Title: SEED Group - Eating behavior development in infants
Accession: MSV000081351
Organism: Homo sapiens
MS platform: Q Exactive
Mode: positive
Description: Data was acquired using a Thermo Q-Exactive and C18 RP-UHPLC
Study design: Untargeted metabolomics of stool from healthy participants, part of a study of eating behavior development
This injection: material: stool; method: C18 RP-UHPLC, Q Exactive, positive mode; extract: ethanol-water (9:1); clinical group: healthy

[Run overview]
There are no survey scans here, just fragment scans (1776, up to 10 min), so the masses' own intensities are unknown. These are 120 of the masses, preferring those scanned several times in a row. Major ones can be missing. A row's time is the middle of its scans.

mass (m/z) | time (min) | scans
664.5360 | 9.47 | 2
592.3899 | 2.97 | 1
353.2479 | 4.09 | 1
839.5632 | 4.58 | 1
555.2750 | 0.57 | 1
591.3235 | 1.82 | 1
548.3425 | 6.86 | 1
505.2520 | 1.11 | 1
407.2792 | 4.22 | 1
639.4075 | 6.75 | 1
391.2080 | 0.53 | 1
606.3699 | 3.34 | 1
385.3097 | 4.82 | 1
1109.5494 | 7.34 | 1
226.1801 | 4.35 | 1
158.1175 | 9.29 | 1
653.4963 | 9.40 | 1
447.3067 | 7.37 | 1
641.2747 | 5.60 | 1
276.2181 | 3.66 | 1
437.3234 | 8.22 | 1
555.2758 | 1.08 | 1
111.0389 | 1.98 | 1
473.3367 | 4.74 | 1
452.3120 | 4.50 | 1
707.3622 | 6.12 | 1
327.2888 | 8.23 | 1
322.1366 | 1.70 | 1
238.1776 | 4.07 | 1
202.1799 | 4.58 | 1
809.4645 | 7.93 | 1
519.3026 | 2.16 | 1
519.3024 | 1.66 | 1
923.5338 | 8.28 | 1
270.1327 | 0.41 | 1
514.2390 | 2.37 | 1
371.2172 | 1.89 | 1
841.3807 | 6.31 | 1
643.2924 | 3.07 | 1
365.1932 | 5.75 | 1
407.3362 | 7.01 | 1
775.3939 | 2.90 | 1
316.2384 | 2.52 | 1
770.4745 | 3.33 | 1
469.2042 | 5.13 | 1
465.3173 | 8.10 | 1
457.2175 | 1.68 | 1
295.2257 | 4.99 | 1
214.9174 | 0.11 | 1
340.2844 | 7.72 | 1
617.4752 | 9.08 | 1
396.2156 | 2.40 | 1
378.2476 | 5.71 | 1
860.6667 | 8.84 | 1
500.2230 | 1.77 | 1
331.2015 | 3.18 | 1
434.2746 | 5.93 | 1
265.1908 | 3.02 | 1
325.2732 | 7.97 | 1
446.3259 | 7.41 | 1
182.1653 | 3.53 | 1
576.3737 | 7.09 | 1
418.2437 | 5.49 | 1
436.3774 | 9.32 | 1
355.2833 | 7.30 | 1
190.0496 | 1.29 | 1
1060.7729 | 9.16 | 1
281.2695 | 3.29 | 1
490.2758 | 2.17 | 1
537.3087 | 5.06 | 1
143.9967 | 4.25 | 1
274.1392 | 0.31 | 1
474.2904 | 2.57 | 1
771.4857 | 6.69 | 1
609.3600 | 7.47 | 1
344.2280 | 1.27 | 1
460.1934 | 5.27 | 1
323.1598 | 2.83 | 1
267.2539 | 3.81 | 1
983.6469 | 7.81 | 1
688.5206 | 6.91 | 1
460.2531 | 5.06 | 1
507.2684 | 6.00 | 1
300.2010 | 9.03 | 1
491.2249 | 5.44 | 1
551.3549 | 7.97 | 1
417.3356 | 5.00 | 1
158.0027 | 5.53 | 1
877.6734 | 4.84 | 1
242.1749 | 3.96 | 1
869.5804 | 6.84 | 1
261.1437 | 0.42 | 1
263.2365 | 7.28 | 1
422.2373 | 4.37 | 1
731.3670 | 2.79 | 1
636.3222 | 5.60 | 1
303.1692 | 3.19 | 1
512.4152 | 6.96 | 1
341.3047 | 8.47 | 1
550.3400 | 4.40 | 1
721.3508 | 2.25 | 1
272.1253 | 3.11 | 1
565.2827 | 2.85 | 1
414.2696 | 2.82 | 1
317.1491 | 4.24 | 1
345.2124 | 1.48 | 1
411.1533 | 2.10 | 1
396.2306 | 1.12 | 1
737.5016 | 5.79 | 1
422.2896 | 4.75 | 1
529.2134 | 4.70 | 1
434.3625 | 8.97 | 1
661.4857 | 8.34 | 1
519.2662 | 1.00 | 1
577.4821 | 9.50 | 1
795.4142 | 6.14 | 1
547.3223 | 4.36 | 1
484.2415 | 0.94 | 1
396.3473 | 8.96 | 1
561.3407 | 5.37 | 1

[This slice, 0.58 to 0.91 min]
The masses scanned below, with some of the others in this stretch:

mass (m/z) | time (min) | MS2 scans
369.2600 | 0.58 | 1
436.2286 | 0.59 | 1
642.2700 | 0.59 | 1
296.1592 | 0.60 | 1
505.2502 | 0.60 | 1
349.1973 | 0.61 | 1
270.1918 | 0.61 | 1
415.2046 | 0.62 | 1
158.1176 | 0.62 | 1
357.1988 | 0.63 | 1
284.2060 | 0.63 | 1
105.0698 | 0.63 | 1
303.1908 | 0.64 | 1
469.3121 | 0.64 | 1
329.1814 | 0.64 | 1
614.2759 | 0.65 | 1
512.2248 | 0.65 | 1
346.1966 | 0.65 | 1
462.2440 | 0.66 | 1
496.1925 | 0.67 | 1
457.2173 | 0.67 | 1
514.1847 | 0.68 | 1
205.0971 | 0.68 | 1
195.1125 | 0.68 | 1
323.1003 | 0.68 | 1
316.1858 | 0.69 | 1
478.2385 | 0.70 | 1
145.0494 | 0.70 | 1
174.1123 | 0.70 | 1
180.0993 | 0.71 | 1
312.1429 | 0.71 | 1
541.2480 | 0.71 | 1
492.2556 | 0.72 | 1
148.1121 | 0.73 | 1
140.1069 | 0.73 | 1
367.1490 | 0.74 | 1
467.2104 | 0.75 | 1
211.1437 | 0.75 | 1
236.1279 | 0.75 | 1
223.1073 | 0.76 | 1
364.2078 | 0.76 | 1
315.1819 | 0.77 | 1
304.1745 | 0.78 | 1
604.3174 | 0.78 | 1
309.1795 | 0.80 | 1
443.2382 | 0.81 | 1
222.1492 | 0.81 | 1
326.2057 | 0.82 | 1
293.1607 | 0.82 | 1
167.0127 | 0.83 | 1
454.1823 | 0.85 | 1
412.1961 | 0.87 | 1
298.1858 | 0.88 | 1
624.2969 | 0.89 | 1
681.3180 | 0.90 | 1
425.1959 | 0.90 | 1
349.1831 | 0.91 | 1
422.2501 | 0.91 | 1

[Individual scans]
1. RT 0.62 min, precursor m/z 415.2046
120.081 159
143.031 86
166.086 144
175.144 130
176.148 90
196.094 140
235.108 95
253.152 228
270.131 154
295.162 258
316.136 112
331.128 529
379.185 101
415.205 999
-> Likely formula C17H32N2O8 ([M+Na]+, ion C17H32N2NaO8+).
Peak formulas, by exact mass:
  120.081 C8H10N+
  143.031 C4H8NaO4+
  166.086 C9H12NO2+
  175.144 C8H19N2O2+
  196.094 C8H15NNaO3+
  253.152 C11H22N2NaO3+
  270.131 C11H21NNaO5+
  295.162 C13H24N2NaO4+
  316.136 C12H23NNaO7+ (C5H9NO lost)
  415.205 C17H32N2NaO8+ precursor

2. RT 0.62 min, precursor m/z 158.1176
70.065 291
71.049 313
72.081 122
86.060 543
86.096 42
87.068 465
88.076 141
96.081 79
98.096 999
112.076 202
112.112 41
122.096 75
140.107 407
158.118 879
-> Ion formula C8H16NO2+; adduct and structure open.
Peak formulas, by exact mass:
  70.065 C4H8N+ (C4H8O2 lost)
  71.049 C4H7O+ (C4H9NO lost)
  72.081 C4H10N+ (C4H6O2 lost)
  86.060 C4H8NO+ (C4H8O lost)
  86.096 C5H12N+ (C3H4O2 lost)
  88.076 C4H10NO+ (C4H6O lost)
  96.081 C6H10N+ (C2H6O2 lost)
  98.096 C6H12N+ (C2H4O2 lost)
  112.076 C6H10NO+ (C2H6O lost)
  112.112 C7H14N+ (CH2O2 lost)
  122.096 C8H12N+ (2 H2O lost)
  140.107 C8H14NO+ (H2O lost)
  158.118 C8H16NO2+ precursor

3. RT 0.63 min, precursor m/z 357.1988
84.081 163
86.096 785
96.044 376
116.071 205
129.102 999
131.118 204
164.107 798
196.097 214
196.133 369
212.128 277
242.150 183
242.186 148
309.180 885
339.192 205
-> Ion formula probably C15H30N2NaO6+. Another ion of the same compound would help confirm this.
Peak formulas, by exact mass:
  84.081 C5H10N+
  86.096 C5H12N+
  96.044 C5H6NO+
  116.071 C5H10NO2+
  129.102 C6H13N2O+
  131.118 C6H15N2O+
  164.107 C10H14NO+
  196.097 C10H14NO3+
  196.133 C11H18NO2+
  212.128 C11H18NO3+
  309.180 C14H26N2NaO4+ (CH4O2 lost)

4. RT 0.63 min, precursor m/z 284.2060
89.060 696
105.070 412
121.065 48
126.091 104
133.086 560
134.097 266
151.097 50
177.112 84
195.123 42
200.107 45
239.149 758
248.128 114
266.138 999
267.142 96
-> Ion formula C12H30NO6+; adduct and structure open. Likely class: Organooxygen compounds. A better scan would help confirm this.
Peak formulas, by exact mass:
  89.060 C4H9O2+
  105.070 C8H9+
  121.065 C8H9O+
  133.086 C6H13O3+
  151.097 C6H15O4+
  195.123 C8H19O5+ (C4H11NO lost)
  239.149 C10H23O6+ (C2H7N lost)

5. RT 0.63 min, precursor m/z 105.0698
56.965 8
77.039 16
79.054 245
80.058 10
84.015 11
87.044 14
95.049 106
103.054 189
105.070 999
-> Ion formula C8H9+; adduct and structure open.

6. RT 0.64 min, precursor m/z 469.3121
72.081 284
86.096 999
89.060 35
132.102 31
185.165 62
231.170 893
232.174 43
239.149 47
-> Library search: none. No formula scored well. Small ions: 86.096 C5H12N+, 72.081 C4H10N+. Commonly read as 86.096 (leucine or isoleucine immonium), though other structures fit.

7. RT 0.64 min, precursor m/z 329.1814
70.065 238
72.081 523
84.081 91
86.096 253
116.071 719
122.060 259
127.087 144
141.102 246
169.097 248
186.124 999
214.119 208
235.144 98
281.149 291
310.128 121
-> Tentatively Asn-Val-Pro, CC(C)C(NC(=O)C(N)CC(N)=O)C(=O)N1CCCC1C(=O)O or a related isomer (C14H24N4O5, [M+H]+).
Structure candidates for C14H24N4O5 [M+H]+, most likely first:
  Asn-Val-Pro, CC(C)C(NC(=O)C(N)CC(N)=O)C(=O)N1CCCC1C(=O)O: 41%
  something else: 59%
Peak formulas, by exact mass:
  70.065 C4H8N+
  72.081 C4H10N+
  84.081 C5H10N+
  86.096 C5H12N+
  116.071 C5H10NO2+
  122.060 C7H8NO+
  127.087 C6H11N2O+
  141.102 C7H13N2O+
  169.097 C8H13N2O2+
  186.124 C8H16N3O2+
  214.119 C9H16N3O3+
  235.144 C13H19N2O2+ (CH6N2O3 lost)

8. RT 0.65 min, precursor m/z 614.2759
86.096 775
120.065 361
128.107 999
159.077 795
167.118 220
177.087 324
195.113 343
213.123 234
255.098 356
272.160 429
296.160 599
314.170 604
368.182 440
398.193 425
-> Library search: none. Ranked ion formulas (unconfirmed): C24H44N3O15+, score 0.11. Small ions: 159.077 C6H11N2O3+, 120.065 C4H10NO3+, 86.096 C5H12N+. Commonly read as 86.096 (leucine or isoleucine immonium), though other structures fit.

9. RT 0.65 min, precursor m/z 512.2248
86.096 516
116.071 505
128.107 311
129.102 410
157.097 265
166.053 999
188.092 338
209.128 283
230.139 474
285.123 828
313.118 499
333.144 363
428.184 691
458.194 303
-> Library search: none. No formula scored well. Precursor loses 3 H2O to 458.194. Small ions: 157.097 C7H13N2O2+, 128.107 C7H14NO+, 116.071 C5H10NO2+, 86.096 C5H12N+. Commonly read as 86.096 (leucine or isoleucine immonium), though other structures fit.

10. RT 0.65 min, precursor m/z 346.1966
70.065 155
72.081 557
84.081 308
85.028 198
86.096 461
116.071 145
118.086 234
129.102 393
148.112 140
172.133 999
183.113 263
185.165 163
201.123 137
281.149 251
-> Likely formula C15H27N3O6 ([M+H]+, ion C15H28N3O6+).
Peak formulas, by exact mass:
  70.065 C4H8N+
  72.081 C4H10N+
  84.081 C5H10N+
  85.028 C4H5O2+
  86.096 C5H12N+
  116.071 C5H10NO2+
  118.086 C5H12NO2+
  129.102 C6H13N2O+
  148.112 C10H14N+
  172.133 C9H18NO2+
  183.113 C9H15N2O2+
  185.165 C10H21N2O+
  201.123 C9H17N2O3+
  281.149 C14H21N2O4+

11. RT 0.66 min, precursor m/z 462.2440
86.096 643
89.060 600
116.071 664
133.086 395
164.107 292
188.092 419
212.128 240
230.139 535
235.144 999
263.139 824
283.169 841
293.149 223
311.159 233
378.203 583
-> Likely formula C20H35N3O9 ([M+H]+, ion C20H36N3O9+).
Structure candidates for C20H35N3O9 [M+H]+, most likely first:
  CC(C)CC(NC(=O)C(C)NCC(=O)C(O)C(O)C(O)CO)C(=O)N1CCCC1C(=O)O (in silico): 7%
  CCC(C)C(NC(=O)C(C)NCC(=O)C(O)C(O)C(O)CO)C(=O)N1CCCC1C(=O)O (in silico): 5%
  something else: 88%
Peak formulas, by exact mass:
  86.096 C5H12N+
  89.060 C4H9O2+
  116.071 C5H10NO2+
  133.086 C6H13O3+
  164.107 C10H14NO+
  188.092 C8H14NO4+
  212.128 C11H18NO3+
  230.139 C11H20NO4+
  235.144 C13H19N2O2+
  283.169 C19H23O2+
  311.159 C15H23N2O5+
  378.203 C19H28N3O5+

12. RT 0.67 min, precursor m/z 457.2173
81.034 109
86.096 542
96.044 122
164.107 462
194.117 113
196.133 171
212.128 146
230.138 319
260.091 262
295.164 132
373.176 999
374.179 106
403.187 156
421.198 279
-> Likely formula C21H32N2O9 ([M+H]+, ion C21H33N2O9+).
Peak formulas, by exact mass:
  81.034 C5H5O+
  86.096 C5H12N+
  96.044 C5H6NO+
  164.107 C10H14NO+
  194.117 C11H16NO2+
  196.133 C11H18NO2+
  212.128 C11H18NO3+
  230.138 C11H20NO4+
  295.164 C15H23N2O4+
  373.176 C20H25N2O5+
  403.187 C21H27N2O6+ (3 H2O lost)
  421.198 C21H29N2O7+ (2 H2O lost)

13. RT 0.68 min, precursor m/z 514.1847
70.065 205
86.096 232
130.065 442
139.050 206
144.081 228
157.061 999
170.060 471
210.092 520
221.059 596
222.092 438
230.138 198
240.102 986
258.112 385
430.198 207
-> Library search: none. Ranked ion formulas (unconfirmed): C22H32N3O9S+, score 0.11. Small ions: 157.061 C6H9N2O3+, 144.081 C10H10N+, 139.050 C6H7N2O2+, 130.065 C9H8N+, 86.096 C5H12N+, 70.065 C4H8N+. Commonly read as 130.065 (indole methylene), 86.096 (leucine or isoleucine immonium), 70.065 (proline immonium), though other structures fit.

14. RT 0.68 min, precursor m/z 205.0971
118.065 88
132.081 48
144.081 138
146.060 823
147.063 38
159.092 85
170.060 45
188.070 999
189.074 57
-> Level 2: Tryptophan | C11H12N2O2 | [M+H]+ | NC(Cc1c[nH]c2ccccc12)C(=O)O The isomer O=C(O)CNCc1c[nH]c2ccccc12 fits about as well.
Peak formulas, by exact mass:
  118.065 C8H8N+ (C3H5NO2 lost)
  132.081 C9H10N+ (C2H3NO2 lost)
  144.081 C10H10N+ (CH3NO2 lost)
  146.060 C9H8NO+ (C2H5NO lost)
  159.092 C10H11N2+ (CH2O2 lost)
  170.060 C11H8NO+ (H2O + NH3 lost)
  188.070 C11H10NO2+ (NH3 lost)

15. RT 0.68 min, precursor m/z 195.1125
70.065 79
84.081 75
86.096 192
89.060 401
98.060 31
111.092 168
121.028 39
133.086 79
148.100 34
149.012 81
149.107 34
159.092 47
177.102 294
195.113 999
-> Ion formula C10H15N2O2+; adduct and structure open.
Peak formulas, by exact mass:
  70.065 C4H8N+
  84.081 C5H10N+
  86.096 C5H12N+
  98.060 C5H8NO+ (C5H7NO lost)
  111.092 C6H11N2+ (C4H4O2 lost)
  121.028 C7H5O2+ (C3H10N2 lost)
  149.107 C9H13N2+ (CH2O2 lost)
  159.092 C10H11N2+ (2 H2O lost)
  177.102 C10H13N2O+ (H2O lost)
  195.113 C10H15N2O2+ precursor

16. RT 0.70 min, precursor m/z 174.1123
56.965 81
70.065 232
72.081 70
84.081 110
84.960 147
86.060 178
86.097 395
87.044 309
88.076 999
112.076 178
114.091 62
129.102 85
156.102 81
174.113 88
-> Likely formula C8H15NO3 ([M+H]+, ion C8H16NO3+).
Peak formulas, by exact mass:
  70.065 C4H8N+
  72.081 C4H10N+
  84.081 C5H10N+ (C3H6O3 lost)
  86.060 C4H8NO+ (C4H8O2 lost)
  86.097 C5H12N+ (C3H4O3 lost)
  87.044 C4H7O2+ (C4H9NO lost)
  88.076 C4H10NO+ (C4H6O2 lost)
  112.076 C6H10NO+ (C2H6O2 lost)
  114.091 C6H12NO+ (C2H4O2 lost)
  156.102 C8H14NO2+ (H2O lost)
  174.113 C8H16NO3+ precursor

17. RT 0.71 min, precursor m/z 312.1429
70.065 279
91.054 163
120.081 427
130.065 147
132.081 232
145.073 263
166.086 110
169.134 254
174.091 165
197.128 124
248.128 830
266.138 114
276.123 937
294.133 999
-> Likely formula C15H21NO6 ([M+H]+, ion C15H22NO6+).
Structure candidates for C15H21NO6 [M+H]+, most likely first:
  CC1OC(O)(CNC(Cc2ccccc2)C(=O)O)C(O)C1O (in silico): 13%
  something else: 87%
Peak formulas, by exact mass:
  70.065 C4H8N+
  91.054 C7H7+
  120.081 C8H10N+
  130.065 C9H8N+
  132.081 C9H10N+
  166.086 C9H12NO2+
  174.091 C11H12NO+
  248.128 C14H18NO3+ (CH2O2 + H2O lost)
  266.138 C14H20NO4+ (CH2O2 lost)
  276.123 C15H18NO4+ (2 H2O lost)
  294.133 C15H20NO5+ (H2O lost)

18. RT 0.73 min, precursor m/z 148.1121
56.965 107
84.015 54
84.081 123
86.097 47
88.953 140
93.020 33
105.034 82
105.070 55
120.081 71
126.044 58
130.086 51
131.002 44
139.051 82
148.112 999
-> Ion formula probably C10H14N+.

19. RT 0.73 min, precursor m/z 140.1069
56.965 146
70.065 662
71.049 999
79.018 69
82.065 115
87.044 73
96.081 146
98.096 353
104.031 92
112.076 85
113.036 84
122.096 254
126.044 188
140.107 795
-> Ion formula C8H14NO+; adduct and structure open.
Peak formulas, by exact mass:
  70.065 C4H8N+ (C4H6O lost)
  71.049 C4H7O+ (C4H7N lost)
  82.065 C5H8N+ (C3H6O lost)
  96.081 C6H10N+ (C2H4O lost)
  98.096 C6H12N+ (C2H2O lost)
  112.076 C6H10NO+ (C2H4 lost)
  122.096 C8H12N+ (H2O lost)
  140.107 C8H14NO+ precursor

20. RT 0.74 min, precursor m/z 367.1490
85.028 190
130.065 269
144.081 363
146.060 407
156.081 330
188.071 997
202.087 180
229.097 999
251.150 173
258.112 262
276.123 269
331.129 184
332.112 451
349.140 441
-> [M+H]+ of C17H22N2O7. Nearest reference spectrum 1-beta-D-Glucopyranosyl-L-tryptophan, NC(Cc1cn(C2OC(CO)C(O)C(O)C2O)c2ccccc12)C(=O)O; the fit is partial, so an isomer is as likely.
Peak formulas, by exact mass:
  85.028 C4H5O2+
  130.065 C9H8N+
  144.081 C10H10N+
  146.060 C9H8NO+
  156.081 C11H10N+
  188.071 C11H10NO2+
  202.087 C12H12NO2+
  229.097 C13H13N2O2+
  258.112 C15H16NO3+
  276.123 C15H18NO4+ (C2H5NO3 lost)
  332.112 C17H18NO6+ (H2O + NH3 lost)

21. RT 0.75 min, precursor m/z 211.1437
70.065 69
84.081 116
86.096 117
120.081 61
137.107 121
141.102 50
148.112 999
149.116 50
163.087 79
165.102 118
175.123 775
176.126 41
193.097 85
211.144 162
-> Ion formula C11H19N2O2+; adduct and structure open.
Peak formulas, by exact mass:
  70.065 C4H8N+
  84.081 C5H10N+
  86.096 C5H12N+
  120.081 C8H10N+ (C3H9NO2 lost)
  137.107 C8H13N2+ (C3H6O2 lost)
  141.102 C7H13N2O+ (C4H6O lost)
  148.112 C10H14N+ (CH5NO2 lost)
  163.087 C9H11N2O+
  165.102 C9H13N2O+ (C2H6O lost)
  175.123 C11H15N2+ (2 H2O lost)
  211.144 C11H19N2O2+ precursor

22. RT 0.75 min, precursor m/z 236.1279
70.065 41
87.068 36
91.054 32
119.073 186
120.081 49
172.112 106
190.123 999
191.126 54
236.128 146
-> Likely formula C13H17NO3 ([M+H]+, ion C13H18NO3+).
Structure candidates for C13H17NO3 [M+H]+, most likely first:
  CC(=O)C(C)NC(Cc1ccccc1)C(=O)O (in silico): 19%
  something else: 81%
Peak formulas, by exact mass:
  70.065 C4H8N+
  119.073 C8H9N+•
  120.081 C8H10N+
  172.112 C12H14N+ (CH2O2 + H2O lost)
  190.123 C12H16NO+ (CH2O2 lost)
  236.128 C13H18NO3+ precursor

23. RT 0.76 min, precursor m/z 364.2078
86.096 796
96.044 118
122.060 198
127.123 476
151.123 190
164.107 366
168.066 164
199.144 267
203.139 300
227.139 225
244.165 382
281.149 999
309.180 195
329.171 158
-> Ion formula probably C15H30N3O7+.
Peak formulas, by exact mass:
  86.096 C5H12N+
  96.044 C5H6NO+
  122.060 C7H8NO+
  127.123 C7H15N2+
  151.123 C9H15N2+
  164.107 C10H14NO+
  168.066 C8H10NO3+
  199.144 C10H19N2O2+
  203.139 C9H19N2O3+
  227.139 C11H19N2O3+
  244.165 C11H22N3O3+
  281.149 C14H21N2O4+
  329.171 C15H25N2O6+ (H2O + NH3 lost)

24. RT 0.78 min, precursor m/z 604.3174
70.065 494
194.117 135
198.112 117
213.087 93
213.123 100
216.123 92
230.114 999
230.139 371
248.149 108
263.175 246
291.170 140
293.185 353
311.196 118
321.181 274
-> Likely formula C26H45N5O11 ([M+H]+, ion C26H46N5O11+).
Peak formulas, by exact mass:
  70.065 C4H8N+
  194.117 C11H16NO2+
  198.112 C10H16NO3+
  213.087 C9H13N2O4+
  213.123 C10H17N2O3+
  216.123 C10H18NO4+
  230.114 C9H16N3O4+
  230.139 C11H20NO4+
  248.149 C11H22NO5+
  263.175 C15H23N2O2+
  291.170 C16H23N2O3+
  293.185 C16H25N2O3+
  311.196 C16H27N2O4+
  321.181 C17H25N2O4+

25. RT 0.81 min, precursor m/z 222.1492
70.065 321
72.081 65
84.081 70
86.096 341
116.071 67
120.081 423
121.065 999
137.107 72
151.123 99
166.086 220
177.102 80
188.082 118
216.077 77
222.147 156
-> Ion formula C13H20NO2+; adduct and structure open.
Peak formulas, by exact mass:
  70.065 C4H8N+
  72.081 C4H10N+
  84.081 C5H10N+
  86.096 C5H12N+
  116.071 C5H10NO2+
  120.081 C8H10N+
  121.065 C8H9O+
  166.086 C9H12NO2+ (C4H8 lost)
  222.147 C13H20NO2+ precursor

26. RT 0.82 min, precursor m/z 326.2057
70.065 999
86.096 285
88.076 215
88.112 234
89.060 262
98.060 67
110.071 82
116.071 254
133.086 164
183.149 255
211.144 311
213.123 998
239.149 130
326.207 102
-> Tentatively Ile-Pro-Pro, CCC(C)C(N)C(=O)N1CCCC1C(=O)N1CCCC1C(=O)O or a related isomer (C16H27N3O4, [M+H]+).
Peak formulas, by exact mass:
  70.065 C4H8N+
  86.096 C5H12N+
  88.076 C4H10NO+
  88.112 C5H14N+
  98.060 C5H8NO+
  110.071 C5H8N3+
  116.071 C5H10NO2+
  183.149 C10H19N2O+
  211.144 C11H19N2O2+
  213.123 C10H17N2O3+
  326.207 C16H28N3O4+ precursor

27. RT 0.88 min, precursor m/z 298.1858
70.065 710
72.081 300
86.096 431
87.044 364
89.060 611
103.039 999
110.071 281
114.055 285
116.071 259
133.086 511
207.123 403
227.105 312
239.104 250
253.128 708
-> Ion formula C12H28NO7+; adduct and structure open.
Peak formulas, by exact mass:
  87.044 C4H7O2+
  89.060 C4H9O2+
  103.039 C4H7O3+
  133.086 C6H13O3+
  207.123 C9H19O5+ (C3H9NO2 lost)
  253.128 C10H21O7+ (C2H7N lost)

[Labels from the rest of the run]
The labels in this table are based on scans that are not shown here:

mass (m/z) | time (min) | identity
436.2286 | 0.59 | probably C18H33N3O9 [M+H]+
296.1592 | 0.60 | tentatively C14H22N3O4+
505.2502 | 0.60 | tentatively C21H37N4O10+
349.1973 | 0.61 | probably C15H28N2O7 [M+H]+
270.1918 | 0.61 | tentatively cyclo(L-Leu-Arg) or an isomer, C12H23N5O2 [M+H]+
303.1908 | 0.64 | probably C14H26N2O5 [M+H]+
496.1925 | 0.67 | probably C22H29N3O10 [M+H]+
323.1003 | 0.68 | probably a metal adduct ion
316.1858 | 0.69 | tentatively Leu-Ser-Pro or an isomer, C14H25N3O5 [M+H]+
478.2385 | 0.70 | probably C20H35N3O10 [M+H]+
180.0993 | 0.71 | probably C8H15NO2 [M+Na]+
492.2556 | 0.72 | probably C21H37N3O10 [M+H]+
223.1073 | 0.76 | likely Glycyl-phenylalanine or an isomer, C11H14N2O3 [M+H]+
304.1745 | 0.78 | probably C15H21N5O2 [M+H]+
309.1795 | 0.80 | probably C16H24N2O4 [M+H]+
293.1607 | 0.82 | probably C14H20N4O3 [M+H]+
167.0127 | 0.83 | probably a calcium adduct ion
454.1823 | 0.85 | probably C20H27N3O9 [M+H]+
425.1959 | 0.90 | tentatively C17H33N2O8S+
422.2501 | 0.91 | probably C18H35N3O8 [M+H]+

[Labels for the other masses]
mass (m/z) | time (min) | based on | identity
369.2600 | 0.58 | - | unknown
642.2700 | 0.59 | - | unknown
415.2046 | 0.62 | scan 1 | probably C17H32N2O8 [M+Na]+
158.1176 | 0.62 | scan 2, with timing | probably [M+H]+ of the molecule that gives 180.0993 (C8H15NO2)
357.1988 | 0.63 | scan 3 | tentatively C15H30N2NaO6+
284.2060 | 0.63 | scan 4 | probably C12H30NO6+
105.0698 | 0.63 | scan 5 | probably C8H9+
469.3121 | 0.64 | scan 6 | unknown
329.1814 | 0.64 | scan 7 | tentatively Asn-Val-Pro or an isomer, C14H24N4O5 [M+H]+
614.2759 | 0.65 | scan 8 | unknown
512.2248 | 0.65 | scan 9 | unknown
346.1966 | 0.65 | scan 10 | probably C15H27N3O6 [M+H]+
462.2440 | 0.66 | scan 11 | probably C20H35N3O9 [M+H]+
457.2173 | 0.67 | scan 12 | probably C21H32N2O9 [M+H]+
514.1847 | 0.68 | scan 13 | unknown
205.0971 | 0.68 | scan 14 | putatively Tryptophan or an isomer, C11H12N2O2 [M+H]+
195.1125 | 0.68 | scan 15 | C10H15N2O2+
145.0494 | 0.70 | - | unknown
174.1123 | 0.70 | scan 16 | probably C8H15NO3 [M+H]+
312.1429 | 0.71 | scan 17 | probably C15H21NO6 [M+H]+
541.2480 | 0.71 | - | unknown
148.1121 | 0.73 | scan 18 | tentatively C10H14N+
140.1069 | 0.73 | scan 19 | C8H14NO+
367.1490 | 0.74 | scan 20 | tentatively 1-beta-D-Glucopyranosyl-L-tryptophan or an isomer, C17H22N2O7 [M+H]+
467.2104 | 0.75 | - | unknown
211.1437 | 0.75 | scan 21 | C11H19N2O2+
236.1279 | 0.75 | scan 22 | probably C13H17NO3 [M+H]+
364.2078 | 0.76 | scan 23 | tentatively C15H30N3O7+
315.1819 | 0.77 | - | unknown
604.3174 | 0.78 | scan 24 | probably C26H45N5O11 [M+H]+
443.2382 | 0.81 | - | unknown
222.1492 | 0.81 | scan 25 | C13H20NO2+
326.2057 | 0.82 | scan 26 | tentatively Ile-Pro-Pro or an isomer, C16H27N3O4 [M+H]+
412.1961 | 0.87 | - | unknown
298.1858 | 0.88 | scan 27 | C12H28NO7+
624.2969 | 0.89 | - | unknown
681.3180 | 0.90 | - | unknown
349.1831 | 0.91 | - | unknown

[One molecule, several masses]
- At 0.71 min, 2 masses probably come from one molecule, C8H15NO2: 180.0993 [M+Na]+ and 158.1176 [M+H]+.